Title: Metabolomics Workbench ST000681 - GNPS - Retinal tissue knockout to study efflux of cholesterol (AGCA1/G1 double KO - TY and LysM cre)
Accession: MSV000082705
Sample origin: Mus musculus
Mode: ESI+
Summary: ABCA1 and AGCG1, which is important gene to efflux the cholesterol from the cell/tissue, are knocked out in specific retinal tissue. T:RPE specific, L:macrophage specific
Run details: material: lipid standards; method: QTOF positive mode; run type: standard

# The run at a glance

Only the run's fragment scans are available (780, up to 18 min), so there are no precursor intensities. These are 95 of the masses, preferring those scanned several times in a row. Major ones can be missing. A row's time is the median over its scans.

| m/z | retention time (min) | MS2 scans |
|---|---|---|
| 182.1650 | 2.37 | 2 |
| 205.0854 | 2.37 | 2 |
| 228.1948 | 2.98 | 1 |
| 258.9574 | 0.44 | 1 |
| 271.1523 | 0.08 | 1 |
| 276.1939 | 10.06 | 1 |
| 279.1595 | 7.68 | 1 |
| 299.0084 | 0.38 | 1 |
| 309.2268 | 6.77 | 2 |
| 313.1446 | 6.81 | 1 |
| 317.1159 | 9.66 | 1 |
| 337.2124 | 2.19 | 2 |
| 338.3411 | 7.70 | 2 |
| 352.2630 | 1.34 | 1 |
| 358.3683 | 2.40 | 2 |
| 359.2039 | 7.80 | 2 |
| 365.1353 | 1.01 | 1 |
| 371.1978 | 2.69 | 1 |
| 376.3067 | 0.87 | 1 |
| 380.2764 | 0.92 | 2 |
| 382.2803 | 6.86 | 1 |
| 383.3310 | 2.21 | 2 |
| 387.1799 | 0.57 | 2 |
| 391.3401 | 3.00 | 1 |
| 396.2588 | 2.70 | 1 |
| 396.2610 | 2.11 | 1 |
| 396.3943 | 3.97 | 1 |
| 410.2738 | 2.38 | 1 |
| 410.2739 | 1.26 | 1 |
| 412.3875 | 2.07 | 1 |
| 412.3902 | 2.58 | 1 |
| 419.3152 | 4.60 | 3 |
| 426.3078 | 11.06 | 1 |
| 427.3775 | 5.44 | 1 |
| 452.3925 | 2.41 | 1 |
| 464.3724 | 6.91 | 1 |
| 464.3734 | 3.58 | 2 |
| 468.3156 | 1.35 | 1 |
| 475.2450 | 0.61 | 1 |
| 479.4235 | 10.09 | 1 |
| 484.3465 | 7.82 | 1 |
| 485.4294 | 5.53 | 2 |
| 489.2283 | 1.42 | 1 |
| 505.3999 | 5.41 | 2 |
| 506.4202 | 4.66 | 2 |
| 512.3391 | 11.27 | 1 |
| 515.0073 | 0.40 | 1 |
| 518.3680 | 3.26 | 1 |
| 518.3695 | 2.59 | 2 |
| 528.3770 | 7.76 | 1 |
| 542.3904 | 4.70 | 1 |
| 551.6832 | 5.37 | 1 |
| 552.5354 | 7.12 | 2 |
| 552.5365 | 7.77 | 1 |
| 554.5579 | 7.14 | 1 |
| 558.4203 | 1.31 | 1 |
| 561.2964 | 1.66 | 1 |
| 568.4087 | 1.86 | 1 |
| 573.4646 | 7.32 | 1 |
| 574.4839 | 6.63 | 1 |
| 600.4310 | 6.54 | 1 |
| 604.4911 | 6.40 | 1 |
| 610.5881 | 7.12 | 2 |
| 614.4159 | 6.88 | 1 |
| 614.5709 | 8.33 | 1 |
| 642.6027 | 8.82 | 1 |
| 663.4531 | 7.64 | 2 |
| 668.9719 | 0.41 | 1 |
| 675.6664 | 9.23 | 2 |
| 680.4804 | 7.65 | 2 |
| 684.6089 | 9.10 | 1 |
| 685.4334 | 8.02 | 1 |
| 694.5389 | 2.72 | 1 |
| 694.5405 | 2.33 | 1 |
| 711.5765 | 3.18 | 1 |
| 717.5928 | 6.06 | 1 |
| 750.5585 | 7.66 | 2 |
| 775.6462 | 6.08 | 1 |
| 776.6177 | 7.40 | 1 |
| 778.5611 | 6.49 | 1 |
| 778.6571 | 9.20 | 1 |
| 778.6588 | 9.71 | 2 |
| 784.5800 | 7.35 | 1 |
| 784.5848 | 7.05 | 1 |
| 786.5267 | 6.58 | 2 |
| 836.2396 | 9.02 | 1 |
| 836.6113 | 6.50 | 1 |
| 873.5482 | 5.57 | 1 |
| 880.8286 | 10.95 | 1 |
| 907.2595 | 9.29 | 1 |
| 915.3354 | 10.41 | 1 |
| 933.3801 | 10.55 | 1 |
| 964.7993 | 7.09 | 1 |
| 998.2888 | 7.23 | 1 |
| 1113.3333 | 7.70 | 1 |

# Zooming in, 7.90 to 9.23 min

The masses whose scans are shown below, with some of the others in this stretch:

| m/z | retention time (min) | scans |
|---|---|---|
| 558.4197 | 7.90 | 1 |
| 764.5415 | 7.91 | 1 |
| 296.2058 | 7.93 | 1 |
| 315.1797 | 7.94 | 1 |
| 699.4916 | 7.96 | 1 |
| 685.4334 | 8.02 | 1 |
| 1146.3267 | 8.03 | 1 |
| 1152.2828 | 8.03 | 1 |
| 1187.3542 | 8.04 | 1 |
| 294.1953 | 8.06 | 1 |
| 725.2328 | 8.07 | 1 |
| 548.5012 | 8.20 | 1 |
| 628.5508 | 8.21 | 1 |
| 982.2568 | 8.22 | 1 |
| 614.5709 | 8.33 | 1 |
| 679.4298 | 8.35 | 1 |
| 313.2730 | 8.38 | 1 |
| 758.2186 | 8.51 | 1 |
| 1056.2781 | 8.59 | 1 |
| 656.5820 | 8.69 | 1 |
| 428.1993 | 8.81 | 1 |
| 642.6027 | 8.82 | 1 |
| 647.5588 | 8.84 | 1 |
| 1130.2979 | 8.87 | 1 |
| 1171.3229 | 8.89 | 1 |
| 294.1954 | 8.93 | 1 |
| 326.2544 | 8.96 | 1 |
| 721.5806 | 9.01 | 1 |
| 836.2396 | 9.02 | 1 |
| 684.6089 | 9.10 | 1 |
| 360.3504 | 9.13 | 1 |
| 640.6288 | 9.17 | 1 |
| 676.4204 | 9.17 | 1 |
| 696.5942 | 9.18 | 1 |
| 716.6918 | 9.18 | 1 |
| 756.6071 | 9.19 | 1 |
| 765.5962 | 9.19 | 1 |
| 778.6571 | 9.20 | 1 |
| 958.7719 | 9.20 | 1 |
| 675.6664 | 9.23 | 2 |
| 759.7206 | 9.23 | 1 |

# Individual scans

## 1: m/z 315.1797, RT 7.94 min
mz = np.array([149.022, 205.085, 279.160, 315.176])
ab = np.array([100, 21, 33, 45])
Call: Candidate ion formulas, none certain: C17H23N4O2+ 0.08. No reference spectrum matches.

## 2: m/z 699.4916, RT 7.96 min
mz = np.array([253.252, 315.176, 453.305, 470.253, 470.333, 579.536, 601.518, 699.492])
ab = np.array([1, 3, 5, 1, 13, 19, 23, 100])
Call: C37H73NaO8P+; most likely C37H73O8P as [M+Na]+. No structure assigned. This scan alone may not settle the call. Estimated probability 0.78.
Fragment ions: 579.536 = C35H72NaO4+; 601.518 = C37H70NaO4+ (loss of H3PO4); 699.492 = C37H73NaO8P+ precursor

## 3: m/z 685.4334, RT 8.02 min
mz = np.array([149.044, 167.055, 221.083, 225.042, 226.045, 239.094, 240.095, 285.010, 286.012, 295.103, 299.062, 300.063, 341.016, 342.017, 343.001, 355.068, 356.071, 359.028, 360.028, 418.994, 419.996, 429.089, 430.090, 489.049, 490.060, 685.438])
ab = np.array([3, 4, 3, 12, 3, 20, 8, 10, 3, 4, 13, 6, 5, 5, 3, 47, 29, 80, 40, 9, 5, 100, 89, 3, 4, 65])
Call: Reads as siloxane background ion. Estimated probability 0.95.

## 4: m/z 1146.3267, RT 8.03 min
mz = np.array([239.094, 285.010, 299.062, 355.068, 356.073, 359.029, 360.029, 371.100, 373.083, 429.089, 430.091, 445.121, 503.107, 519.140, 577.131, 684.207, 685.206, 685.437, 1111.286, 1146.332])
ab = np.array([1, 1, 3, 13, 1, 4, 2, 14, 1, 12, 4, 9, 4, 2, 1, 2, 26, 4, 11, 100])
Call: Reads as siloxane background ion. This scan alone may not settle the call. Estimated probability 0.93.

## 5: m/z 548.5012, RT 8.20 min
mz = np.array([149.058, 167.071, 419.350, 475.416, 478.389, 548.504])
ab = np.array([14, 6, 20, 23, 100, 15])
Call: Tentative composition C35H66NO3+. This scan alone may not settle the call. Some main peaks are unassigned, so the spectrum may be mixed.

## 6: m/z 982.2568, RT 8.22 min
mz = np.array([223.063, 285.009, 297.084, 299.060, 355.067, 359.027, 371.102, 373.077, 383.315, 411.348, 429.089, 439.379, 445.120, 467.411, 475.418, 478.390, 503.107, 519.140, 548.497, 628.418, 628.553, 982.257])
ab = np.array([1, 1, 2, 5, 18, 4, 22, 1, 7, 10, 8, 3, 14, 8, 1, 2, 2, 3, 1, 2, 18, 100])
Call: Reads as siloxane background ion. Estimated probability 0.95.

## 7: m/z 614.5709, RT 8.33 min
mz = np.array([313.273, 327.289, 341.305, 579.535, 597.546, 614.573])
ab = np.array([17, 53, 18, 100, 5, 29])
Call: Level 3: DG 17:0_17:0 | C37H72O5 | [M+NH4]+.
Fragment ions: 313.273 = C19H37O3+; 327.289 = C20H39O3+; 341.305 = C21H41O3+; 579.535 = C37H71O4+ (loss of H2O + NH3); 597.546 = C37H73O5+ (loss of NH3); 614.573 = C37H76NO5+ precursor

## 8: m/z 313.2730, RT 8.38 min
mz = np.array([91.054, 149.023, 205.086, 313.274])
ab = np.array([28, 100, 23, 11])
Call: Tentative composition C19H37O3+. May be an in-source fragment.

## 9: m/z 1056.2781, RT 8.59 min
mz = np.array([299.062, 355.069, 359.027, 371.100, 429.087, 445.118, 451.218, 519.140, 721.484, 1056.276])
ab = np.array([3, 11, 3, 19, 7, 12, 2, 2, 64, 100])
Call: Reads as siloxane background ion. This scan alone may not settle the call. Estimated probability 0.93.

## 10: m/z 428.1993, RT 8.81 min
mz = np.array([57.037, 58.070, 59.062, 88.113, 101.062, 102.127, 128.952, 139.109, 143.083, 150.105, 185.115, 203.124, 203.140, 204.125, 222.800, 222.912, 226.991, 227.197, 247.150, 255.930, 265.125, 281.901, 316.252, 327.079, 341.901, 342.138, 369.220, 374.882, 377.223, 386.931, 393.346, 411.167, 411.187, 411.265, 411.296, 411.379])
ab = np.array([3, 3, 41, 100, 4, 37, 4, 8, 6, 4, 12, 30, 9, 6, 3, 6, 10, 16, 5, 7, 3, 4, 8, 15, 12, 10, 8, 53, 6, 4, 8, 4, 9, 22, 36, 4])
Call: Small ions: 102.127 C6H16N+, 88.113 C5H14N+. No confident formula. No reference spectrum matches.

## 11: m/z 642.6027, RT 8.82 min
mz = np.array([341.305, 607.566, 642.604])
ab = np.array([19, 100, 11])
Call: Tentative composition C39H80NO5+.
Fragment ions: 341.305 = C21H41O3+; 607.566 = C39H75O4+ (loss of H2O + NH3); 642.604 = C39H80NO5+ precursor

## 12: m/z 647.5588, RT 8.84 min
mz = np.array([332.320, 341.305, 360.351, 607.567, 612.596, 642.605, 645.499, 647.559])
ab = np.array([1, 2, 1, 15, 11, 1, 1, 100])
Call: Tentative composition C39H76NaO5+.
Fragment ions: 341.305 = C21H41O3+; 647.559 = C39H76NaO5+ precursor

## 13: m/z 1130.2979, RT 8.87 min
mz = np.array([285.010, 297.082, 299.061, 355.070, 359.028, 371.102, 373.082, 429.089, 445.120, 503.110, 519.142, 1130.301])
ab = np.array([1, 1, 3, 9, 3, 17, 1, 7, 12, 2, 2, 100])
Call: Reads as siloxane background ion. Estimated probability 0.95.

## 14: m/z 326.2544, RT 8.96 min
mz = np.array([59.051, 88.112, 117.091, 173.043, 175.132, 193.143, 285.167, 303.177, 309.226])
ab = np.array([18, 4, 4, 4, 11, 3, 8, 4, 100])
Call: C15H36NO6+; most likely C15H32O6 as [M+NH4]+. No structure assigned. Estimated probability 0.83.
Possible structures for C15H32O6 [M+NH4]+ (probability): 18% OCCCOCCCOCCCOCCCOCCCO; 10% PPG (5), CC(O)COC(C)COC(C)COC(C)COC(C)CO; 7% CC(O)COCC(C)OC(C)COCC(C)OC(C)CO; 65% not listed
Fragment ions: 117.091 = C6H13O2+; 175.132 = C9H19O3+; 309.226 = C15H33O6+ (loss of NH3)

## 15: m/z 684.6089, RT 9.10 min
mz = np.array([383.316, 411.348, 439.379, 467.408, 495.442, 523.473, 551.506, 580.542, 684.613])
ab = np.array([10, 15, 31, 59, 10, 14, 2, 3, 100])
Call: C41H82NO6+; most likely C41H78O6 as [M+NH4]+. No structure assigned. Estimated probability 1.00.
Fragment ions: 383.316 = C23H43O4+; 411.348 = C25H47O4+; 439.379 = C27H51O4+; 467.408 = C29H55O4+; 495.442 = C31H59O4+; 523.473 = C33H63O4+; 580.542 = C40H70NO+; 684.613 = C41H82NO6+ precursor

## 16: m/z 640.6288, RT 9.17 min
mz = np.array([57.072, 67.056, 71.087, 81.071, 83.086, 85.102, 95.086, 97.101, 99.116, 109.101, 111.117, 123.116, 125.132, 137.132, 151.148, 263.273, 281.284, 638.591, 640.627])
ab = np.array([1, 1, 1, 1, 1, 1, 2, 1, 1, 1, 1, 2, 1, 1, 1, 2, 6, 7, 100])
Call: Small ions: 151.148 C11H19+, 137.132 C10H17+, 125.132 C9H17+, 123.116 C9H15+, 111.117 C8H15+, 109.101 C8H13+, 99.116 C7H15+, 97.101 C7H13+, 95.086 C7H11+, 85.102 C6H13+, 83.086 C6H11+, 81.071 C6H9+, 71.087 C5H11+. No confident formula. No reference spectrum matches.

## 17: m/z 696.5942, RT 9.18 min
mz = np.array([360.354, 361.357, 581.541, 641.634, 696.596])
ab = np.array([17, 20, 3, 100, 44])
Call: Tentative composition C45H78NO4+. This scan alone may not settle the call. Some main peaks are unassigned, so the spectrum may be mixed.

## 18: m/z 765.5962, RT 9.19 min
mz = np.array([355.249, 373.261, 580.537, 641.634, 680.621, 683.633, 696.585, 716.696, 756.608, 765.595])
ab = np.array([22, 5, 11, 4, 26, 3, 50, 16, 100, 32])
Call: Tentative composition C47H82NaO6+. Another ion of the same compound would help confirm this. Some main peaks are unassigned, so the spectrum may be mixed.

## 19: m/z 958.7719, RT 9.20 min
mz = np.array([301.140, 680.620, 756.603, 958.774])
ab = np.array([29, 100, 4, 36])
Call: Tentative composition C56H105NNaO9+. Another ion of the same compound would help confirm this. Estimated probability 0.55.

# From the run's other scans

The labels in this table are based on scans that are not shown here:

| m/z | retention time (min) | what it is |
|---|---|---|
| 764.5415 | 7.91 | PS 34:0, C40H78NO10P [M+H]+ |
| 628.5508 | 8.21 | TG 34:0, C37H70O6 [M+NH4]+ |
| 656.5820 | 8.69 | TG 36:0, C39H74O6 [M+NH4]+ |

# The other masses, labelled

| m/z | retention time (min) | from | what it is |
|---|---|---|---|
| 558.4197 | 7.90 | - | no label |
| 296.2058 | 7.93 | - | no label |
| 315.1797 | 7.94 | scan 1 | no label |
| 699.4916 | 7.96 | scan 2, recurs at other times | probably C37H73O8P [M+Na]+ (perhaps background, or a peak's tail) |
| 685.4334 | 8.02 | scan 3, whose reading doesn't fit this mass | no label |
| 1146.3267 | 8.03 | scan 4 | probably a siloxane background ion |
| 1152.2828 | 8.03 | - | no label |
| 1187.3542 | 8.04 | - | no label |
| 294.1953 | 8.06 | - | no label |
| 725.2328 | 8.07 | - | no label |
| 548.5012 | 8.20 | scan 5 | tentatively C35H66NO3+ (the spectrum may be mixed) |
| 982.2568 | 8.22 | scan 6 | probably a siloxane background ion |
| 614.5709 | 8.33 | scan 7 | DG 17:0_17:0, C37H72O5 [M+NH4]+ |
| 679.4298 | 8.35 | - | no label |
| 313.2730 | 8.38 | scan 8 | tentatively C19H37O3+ |
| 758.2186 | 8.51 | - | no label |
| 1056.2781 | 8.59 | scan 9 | probably a siloxane background ion |
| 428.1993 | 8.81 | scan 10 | no label |
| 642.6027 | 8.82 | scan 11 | tentatively C39H80NO5+ |
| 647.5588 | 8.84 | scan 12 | tentatively C39H76NaO5+ |
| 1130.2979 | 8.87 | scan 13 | probably a siloxane background ion |
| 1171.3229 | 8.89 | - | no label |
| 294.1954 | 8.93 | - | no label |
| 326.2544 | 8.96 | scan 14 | probably C15H32O6 [M+NH4]+ |
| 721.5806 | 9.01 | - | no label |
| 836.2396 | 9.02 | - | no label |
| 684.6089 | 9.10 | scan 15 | probably C41H78O6 [M+NH4]+ |
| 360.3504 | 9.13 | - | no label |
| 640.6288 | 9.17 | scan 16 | no label |
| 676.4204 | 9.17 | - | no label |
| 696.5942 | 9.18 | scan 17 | tentatively C45H78NO4+ (the spectrum may be mixed) |
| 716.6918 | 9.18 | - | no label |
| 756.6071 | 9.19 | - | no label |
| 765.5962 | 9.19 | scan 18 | tentatively C47H82NaO6+ (the spectrum may be mixed) |
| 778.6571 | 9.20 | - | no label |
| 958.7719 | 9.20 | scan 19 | tentatively C56H105NNaO9+ |
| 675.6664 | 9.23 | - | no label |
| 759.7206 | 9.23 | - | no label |